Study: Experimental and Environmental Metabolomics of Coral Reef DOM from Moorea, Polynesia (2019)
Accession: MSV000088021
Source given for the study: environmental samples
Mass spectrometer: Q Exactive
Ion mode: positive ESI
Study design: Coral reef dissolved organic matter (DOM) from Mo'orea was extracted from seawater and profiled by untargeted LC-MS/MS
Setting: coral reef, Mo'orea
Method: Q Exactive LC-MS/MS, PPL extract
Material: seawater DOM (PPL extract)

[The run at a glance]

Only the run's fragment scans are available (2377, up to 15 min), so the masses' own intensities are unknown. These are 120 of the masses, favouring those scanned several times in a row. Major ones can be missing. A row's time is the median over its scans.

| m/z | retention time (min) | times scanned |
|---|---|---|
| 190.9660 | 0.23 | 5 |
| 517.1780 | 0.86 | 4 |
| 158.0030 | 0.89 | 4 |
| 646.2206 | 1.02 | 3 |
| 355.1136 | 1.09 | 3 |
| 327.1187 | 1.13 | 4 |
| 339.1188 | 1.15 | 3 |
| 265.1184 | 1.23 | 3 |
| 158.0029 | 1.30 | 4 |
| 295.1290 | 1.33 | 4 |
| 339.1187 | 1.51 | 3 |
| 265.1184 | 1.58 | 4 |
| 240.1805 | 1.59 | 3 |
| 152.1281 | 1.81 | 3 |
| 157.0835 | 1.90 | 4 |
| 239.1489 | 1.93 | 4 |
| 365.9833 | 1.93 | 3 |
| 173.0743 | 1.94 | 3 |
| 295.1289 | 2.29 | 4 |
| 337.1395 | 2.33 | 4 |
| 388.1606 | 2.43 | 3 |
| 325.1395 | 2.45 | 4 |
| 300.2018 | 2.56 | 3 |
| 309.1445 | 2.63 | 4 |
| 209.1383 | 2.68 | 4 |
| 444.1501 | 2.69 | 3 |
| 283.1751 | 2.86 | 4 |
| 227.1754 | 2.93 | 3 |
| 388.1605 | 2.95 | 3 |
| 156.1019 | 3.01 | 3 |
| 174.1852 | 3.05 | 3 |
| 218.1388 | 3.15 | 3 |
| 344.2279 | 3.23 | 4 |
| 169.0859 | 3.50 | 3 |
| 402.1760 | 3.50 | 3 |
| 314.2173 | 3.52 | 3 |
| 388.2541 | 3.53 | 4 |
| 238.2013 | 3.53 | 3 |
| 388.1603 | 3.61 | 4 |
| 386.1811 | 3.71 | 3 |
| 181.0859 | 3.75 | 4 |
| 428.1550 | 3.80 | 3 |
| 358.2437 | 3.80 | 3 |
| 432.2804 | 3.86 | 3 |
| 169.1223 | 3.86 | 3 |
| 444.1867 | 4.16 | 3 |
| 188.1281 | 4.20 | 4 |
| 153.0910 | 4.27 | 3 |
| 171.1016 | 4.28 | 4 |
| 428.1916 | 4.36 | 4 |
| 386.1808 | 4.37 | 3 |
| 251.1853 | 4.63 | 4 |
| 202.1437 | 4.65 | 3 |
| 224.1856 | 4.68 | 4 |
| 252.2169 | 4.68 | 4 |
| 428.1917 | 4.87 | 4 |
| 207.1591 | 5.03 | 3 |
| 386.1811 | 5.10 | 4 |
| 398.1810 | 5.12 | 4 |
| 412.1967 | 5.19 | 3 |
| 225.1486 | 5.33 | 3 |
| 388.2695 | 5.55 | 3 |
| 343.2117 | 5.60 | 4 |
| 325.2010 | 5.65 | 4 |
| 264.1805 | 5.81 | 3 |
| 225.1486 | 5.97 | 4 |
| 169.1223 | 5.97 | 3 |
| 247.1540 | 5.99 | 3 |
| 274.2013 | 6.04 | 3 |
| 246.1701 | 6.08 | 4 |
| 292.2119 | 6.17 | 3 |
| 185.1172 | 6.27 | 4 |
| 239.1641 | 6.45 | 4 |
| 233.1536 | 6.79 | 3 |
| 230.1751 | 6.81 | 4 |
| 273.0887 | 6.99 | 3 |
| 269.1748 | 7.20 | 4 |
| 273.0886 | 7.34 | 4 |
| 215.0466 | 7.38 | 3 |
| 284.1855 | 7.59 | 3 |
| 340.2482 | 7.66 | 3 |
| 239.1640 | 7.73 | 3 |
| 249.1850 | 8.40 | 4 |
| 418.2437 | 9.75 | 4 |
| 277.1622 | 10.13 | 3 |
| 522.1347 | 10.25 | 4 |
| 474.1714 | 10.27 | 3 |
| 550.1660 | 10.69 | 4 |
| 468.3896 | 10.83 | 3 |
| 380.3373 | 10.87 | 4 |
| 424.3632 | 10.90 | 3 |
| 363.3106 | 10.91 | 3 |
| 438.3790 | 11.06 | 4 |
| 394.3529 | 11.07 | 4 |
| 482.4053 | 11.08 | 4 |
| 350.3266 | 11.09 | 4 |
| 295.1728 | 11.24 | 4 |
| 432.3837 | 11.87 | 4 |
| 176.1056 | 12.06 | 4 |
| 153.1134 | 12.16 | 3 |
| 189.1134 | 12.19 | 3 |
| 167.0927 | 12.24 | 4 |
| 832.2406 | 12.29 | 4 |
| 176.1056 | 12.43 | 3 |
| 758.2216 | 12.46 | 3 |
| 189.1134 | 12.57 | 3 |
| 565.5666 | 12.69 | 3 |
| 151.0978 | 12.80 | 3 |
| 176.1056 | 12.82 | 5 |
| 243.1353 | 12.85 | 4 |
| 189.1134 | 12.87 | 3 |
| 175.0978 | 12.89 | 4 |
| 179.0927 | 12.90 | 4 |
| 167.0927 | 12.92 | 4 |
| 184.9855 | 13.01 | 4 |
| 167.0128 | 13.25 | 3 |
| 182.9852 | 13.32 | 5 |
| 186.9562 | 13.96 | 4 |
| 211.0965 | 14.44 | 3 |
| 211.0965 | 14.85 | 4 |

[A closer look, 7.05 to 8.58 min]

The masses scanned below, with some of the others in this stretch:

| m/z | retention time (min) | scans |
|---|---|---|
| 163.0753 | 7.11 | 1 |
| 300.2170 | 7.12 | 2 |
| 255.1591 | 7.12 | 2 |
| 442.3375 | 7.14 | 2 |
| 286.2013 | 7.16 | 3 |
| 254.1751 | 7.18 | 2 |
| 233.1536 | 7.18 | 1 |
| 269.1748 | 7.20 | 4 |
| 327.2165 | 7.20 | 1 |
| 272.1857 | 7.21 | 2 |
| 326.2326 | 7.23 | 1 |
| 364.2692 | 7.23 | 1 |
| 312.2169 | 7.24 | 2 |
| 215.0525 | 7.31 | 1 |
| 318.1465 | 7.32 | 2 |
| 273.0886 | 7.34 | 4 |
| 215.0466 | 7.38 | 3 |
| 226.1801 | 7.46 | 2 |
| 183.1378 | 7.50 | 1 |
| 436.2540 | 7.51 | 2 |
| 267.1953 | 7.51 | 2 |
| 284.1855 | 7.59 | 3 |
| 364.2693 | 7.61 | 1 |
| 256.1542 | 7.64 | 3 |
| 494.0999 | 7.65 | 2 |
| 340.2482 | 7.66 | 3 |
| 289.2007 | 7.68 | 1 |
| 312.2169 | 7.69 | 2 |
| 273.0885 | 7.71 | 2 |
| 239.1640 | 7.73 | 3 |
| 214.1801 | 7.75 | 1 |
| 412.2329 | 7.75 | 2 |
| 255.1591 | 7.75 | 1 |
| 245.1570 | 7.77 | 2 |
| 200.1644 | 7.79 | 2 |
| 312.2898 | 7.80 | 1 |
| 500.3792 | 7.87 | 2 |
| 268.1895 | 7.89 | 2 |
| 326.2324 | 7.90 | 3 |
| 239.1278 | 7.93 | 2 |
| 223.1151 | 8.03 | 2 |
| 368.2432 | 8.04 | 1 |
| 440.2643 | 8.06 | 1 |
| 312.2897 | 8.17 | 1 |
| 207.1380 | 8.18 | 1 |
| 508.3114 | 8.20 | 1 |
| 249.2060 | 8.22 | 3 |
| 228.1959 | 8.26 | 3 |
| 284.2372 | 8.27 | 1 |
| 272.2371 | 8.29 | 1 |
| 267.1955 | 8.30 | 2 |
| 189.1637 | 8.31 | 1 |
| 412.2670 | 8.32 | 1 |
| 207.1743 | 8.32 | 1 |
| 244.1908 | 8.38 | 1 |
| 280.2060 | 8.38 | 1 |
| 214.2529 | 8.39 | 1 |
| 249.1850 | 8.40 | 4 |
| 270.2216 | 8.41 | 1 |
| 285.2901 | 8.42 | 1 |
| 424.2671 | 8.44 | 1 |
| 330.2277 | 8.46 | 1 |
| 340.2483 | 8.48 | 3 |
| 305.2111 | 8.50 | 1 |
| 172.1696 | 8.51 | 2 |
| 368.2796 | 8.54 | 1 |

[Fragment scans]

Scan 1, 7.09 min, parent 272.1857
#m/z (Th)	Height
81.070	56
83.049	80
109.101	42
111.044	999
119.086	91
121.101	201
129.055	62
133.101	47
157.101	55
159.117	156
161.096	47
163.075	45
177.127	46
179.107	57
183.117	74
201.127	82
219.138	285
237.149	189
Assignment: Fragment formulas: 219.138 C14H19O2+, 111.044 C6H7O2+. Ion formula C14H26NO4+; adduct and structure open. Estimated probability 1.00.

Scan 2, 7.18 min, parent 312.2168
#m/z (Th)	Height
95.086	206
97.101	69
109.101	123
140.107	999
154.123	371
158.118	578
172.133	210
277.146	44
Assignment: Assigned product ions: 158.118 C8H16NO2+, 154.123 C9H16NO+, 140.107 C8H14NO+. Ion formula C17H30NO4+; adduct and structure open. Estimated probability 1.00.

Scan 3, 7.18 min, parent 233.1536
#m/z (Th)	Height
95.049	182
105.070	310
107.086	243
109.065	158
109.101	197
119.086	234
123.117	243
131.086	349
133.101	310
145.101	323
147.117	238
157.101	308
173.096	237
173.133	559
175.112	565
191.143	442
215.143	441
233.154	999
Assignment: Assigned product ions: 175.112 C12H15O+, 173.133 C13H17+. Ion formula C15H21O2+; adduct and structure open. Estimated probability 1.00.

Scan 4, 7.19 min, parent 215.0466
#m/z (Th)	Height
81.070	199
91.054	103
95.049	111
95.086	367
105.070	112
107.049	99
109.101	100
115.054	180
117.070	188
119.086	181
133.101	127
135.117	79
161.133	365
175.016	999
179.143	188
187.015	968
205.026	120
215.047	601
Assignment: Peaks explained: 187.015 C7H8O4P+, 175.016 C6H8O4P+, 119.086 C9H11+, 117.070 C9H9+, 95.086 C7H11+, 81.070 C6H9+. C9H12O4P+; most likely C9H11O4P as [M+H]+. No structure assigned. Estimated probability 0.91.

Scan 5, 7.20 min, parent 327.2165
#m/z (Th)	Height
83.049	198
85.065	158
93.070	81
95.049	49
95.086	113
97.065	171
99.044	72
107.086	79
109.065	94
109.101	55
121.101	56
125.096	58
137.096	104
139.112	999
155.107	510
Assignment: Fragments: 155.107 C9H15O2+, 139.112 C9H15O+, 83.049 C5H7O+. Ion formula C18H31O5+; adduct and structure open. Estimated probability 0.93.

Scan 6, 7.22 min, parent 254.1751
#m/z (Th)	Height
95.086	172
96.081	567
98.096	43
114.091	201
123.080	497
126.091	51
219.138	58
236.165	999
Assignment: Peaks explained: 236.165 C14H22NO2+, 123.080 C8H11O+, 114.091 C6H12NO+, 96.081 C6H10N+. Ion formula C14H24NO3+; adduct and structure open. Estimated probability 1.00.

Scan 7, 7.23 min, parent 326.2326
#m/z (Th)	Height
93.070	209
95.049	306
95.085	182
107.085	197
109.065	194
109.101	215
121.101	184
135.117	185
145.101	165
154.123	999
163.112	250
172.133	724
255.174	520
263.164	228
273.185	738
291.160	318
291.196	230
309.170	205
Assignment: Assigned product ions: 273.185 C18H25O2+, 172.133 C9H18NO2+, 154.123 C9H16NO+. Ion formula C18H32NO4+; adduct and structure open. Estimated probability 1.00.

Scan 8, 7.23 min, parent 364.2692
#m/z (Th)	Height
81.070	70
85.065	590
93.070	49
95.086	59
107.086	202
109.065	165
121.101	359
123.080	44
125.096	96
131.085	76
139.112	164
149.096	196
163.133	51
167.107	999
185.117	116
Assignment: Fragment formulas: 167.107 C10H15O2+, 121.101 C9H13+, 107.086 C8H11+, 85.065 C5H9O+. C18H38NO6+; most likely C18H34O6 as [M+NH4]+. No structure assigned. Estimated probability 0.99.

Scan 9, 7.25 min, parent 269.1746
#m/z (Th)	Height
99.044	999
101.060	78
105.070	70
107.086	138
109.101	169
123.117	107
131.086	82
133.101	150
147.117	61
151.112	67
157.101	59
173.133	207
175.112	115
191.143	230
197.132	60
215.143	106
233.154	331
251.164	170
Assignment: Fragment formulas: 233.154 C15H21O2+, 99.044 C5H7O2+. Ion formula C15H25O4+; adduct and structure open. Estimated probability 1.00.

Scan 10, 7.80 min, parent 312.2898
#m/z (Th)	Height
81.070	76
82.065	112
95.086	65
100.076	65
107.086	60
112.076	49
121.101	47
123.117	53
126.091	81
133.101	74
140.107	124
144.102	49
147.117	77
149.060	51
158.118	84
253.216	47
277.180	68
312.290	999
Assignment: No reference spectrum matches. Ranked ion formulas (unconfirmed): C19H38NO2+, score 0.72. If right, neutral C19H37NO2, [M+H]+. If C19H38NO2+: fragment formulas: 158.118 C8H16NO2+, 140.107 C8H14NO+, 82.065 C5H8N+. Neutral losses: C3H9N to 253.216.

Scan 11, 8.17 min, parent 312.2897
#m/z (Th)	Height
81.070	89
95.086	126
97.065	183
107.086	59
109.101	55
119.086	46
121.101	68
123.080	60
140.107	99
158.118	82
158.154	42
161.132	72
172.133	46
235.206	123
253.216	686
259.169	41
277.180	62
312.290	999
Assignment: Fragments: 253.216 C16H29O2+, 235.206 C16H27O+, 97.065 C6H9O+, 95.086 C7H11+. Ion formula C19H38NO2+; adduct and structure open. Estimated probability 0.99.

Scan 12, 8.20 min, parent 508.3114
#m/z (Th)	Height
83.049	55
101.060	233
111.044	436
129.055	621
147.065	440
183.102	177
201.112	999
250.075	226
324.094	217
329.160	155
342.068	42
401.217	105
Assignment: Fragment formulas: 201.112 C10H17O4+, 147.065 C6H11O4+, 129.055 C6H9O3+. Ion formula C24H46NO10+; adduct and structure open. Estimated probability 0.99. Likely class: Carboxylic acids and derivatives.

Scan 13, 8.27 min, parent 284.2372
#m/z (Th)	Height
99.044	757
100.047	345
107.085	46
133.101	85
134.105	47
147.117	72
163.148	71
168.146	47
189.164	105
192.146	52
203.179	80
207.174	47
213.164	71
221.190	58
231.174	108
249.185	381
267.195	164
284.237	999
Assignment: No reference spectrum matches. Formula: undetermined. Low-mass fragments fit 163.148 C12H19+, 147.117 C11H15+, 133.101 C10H13+, 107.085 C8H11+.

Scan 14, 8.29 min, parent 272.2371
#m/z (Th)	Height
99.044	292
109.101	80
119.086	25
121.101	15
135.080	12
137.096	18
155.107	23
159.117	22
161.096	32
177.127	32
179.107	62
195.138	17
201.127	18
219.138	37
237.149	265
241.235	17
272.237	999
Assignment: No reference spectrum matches. Formula: undetermined. Low-mass fragments fit 159.117 C12H15+, 119.086 C9H11+, 109.101 C8H13+.

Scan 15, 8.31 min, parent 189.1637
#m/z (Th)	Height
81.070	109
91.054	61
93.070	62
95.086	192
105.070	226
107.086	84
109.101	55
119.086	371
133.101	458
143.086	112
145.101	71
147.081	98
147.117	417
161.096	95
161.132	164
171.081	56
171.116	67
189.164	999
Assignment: Assigned product ions: 147.117 C11H15+, 133.101 C10H13+. Ion formula C14H21+; adduct and structure open. Estimated probability 1.00.

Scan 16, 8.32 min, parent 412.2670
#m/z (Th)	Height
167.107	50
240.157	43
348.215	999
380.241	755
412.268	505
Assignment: Ion formula probably C20H39NNaO6+. This ion alone may not settle the call. Estimated probability 0.65.

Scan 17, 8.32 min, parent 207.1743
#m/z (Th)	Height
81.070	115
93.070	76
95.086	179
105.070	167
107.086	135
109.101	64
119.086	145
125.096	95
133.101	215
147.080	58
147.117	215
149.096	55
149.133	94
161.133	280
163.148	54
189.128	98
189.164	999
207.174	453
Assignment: Fragments: 189.164 C14H21+, 161.133 C12H17+. Ion formula C14H23O+; adduct and structure open. Estimated probability 1.00.

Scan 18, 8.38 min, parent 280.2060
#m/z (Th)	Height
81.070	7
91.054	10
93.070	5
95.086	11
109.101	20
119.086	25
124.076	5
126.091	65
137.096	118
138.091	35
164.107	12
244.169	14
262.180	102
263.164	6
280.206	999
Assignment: Ion formula probably C20H26N+. A better scan would help confirm this.

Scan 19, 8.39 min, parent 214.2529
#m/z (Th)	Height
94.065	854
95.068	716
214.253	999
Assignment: Ion formula C14H32N+; adduct and structure open.

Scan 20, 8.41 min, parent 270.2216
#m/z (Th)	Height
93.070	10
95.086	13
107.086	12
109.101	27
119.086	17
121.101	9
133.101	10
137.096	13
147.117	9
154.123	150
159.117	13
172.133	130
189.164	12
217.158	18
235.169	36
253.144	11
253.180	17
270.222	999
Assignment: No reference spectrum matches. Formula: undetermined. Low-mass fragments fit 159.117 C12H15+, 119.086 C9H11+, 109.101 C8H13+, 107.086 C8H11+, 95.086 C7H11+.

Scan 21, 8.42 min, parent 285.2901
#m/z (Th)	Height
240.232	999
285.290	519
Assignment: [M+H]+ of C17H36N2O; probably N-[3-(Dimethylamino)propyl]dodecanamide, CCCCCCCCCCCC(=O)NCCCN(C)C or a near isomer. Estimated probability 0.88. Likely class: Fatty Acyls.

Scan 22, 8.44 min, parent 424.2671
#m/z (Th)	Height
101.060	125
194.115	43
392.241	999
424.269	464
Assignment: Assigned product ions: 392.241 C20H35NNaO5+, 194.115 C9H17NNaO2+, 101.060 C5H9O2+. Ion formula probably C21H39NNaO6+. Estimated probability 0.64.

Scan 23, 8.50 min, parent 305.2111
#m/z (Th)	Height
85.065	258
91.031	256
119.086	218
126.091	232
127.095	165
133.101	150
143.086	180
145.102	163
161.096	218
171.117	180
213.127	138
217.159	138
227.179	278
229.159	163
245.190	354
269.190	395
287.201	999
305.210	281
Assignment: Assigned product ions: 287.201 C19H27O2+, 269.190 C19H25O+, 245.190 C17H25O+. C19H29O3+; most likely C19H28O3 as [M+H]+. No structure assigned. Estimated probability 0.77.

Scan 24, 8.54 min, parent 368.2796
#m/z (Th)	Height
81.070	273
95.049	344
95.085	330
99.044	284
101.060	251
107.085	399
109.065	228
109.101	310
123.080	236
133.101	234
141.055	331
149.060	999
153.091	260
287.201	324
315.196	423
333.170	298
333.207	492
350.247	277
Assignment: Fragments: 149.060 C9H9O2+, 141.055 C7H9O3+, 107.085 C8H11+, 95.049 C6H7O+. C21H38NO4+; most likely C21H34O4 as [M+NH4]+. No structure assigned. Estimated probability 0.79.

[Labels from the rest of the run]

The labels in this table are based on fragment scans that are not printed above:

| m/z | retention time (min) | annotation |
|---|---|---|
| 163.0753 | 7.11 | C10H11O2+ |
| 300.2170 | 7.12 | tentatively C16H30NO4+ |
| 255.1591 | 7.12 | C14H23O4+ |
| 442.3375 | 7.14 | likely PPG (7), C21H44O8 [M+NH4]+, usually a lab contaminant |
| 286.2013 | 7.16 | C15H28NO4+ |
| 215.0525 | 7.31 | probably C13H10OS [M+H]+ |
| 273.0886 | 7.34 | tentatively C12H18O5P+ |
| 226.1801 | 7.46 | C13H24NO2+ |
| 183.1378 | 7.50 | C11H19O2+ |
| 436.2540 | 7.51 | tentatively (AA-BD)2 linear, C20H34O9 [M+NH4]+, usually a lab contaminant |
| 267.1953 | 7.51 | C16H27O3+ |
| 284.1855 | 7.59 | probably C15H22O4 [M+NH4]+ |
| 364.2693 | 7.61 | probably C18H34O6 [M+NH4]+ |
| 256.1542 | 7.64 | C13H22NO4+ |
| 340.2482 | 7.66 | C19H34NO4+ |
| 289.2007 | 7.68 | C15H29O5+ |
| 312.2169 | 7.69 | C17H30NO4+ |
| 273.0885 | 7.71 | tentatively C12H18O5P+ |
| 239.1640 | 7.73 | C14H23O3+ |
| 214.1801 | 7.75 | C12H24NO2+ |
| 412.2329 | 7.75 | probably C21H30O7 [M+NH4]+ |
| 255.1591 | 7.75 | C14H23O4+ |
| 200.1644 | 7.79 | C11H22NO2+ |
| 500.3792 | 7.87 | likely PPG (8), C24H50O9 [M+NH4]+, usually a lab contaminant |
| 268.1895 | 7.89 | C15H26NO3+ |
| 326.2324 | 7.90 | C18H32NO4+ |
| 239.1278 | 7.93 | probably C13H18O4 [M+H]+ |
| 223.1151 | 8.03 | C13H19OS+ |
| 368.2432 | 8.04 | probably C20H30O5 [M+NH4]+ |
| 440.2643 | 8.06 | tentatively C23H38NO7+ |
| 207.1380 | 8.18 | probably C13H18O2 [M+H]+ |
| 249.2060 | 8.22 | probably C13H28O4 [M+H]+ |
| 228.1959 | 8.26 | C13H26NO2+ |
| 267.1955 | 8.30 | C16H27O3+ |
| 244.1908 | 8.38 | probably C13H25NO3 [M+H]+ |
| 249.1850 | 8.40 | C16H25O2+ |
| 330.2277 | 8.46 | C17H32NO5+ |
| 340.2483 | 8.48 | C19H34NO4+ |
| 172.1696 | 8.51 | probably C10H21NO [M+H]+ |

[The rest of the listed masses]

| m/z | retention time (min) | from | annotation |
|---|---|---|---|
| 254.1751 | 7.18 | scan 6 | C14H24NO3+ |
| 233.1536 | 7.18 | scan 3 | C15H21O2+ |
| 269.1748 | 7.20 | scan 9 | C15H25O4+ |
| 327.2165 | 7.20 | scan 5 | C18H31O5+ |
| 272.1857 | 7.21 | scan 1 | C14H26NO4+ |
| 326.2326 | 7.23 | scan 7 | C18H32NO4+ |
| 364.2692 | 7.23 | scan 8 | probably C18H34O6 [M+NH4]+ |
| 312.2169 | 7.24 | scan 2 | C17H30NO4+ |
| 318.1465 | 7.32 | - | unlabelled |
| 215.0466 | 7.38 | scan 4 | probably C9H11O4P [M+H]+ |
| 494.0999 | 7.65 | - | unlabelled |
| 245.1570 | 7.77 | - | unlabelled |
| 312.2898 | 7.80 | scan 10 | unlabelled |
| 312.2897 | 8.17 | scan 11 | C19H38NO2+ |
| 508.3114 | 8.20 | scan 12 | C24H46NO10+ |
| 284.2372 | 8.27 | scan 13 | unlabelled |
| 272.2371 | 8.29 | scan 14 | unlabelled |
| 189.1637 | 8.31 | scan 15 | C14H21+ |
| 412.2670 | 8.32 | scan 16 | tentatively C20H39NNaO6+ |
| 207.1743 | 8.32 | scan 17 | C14H23O+ |
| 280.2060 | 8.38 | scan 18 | tentatively C20H26N+ |
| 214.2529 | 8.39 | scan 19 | probably C14H32N+ |
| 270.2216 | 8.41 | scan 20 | unlabelled |
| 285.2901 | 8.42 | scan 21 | likely N-[3-(Dimethylamino)propyl]dodecanamide or an isomer, C17H36N2O [M+H]+, usually a lab contaminant |
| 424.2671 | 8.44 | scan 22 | tentatively C21H39NNaO6+ |
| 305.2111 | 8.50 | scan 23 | probably C19H28O3 [M+H]+ |
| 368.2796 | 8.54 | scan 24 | probably C21H34O4 [M+NH4]+ |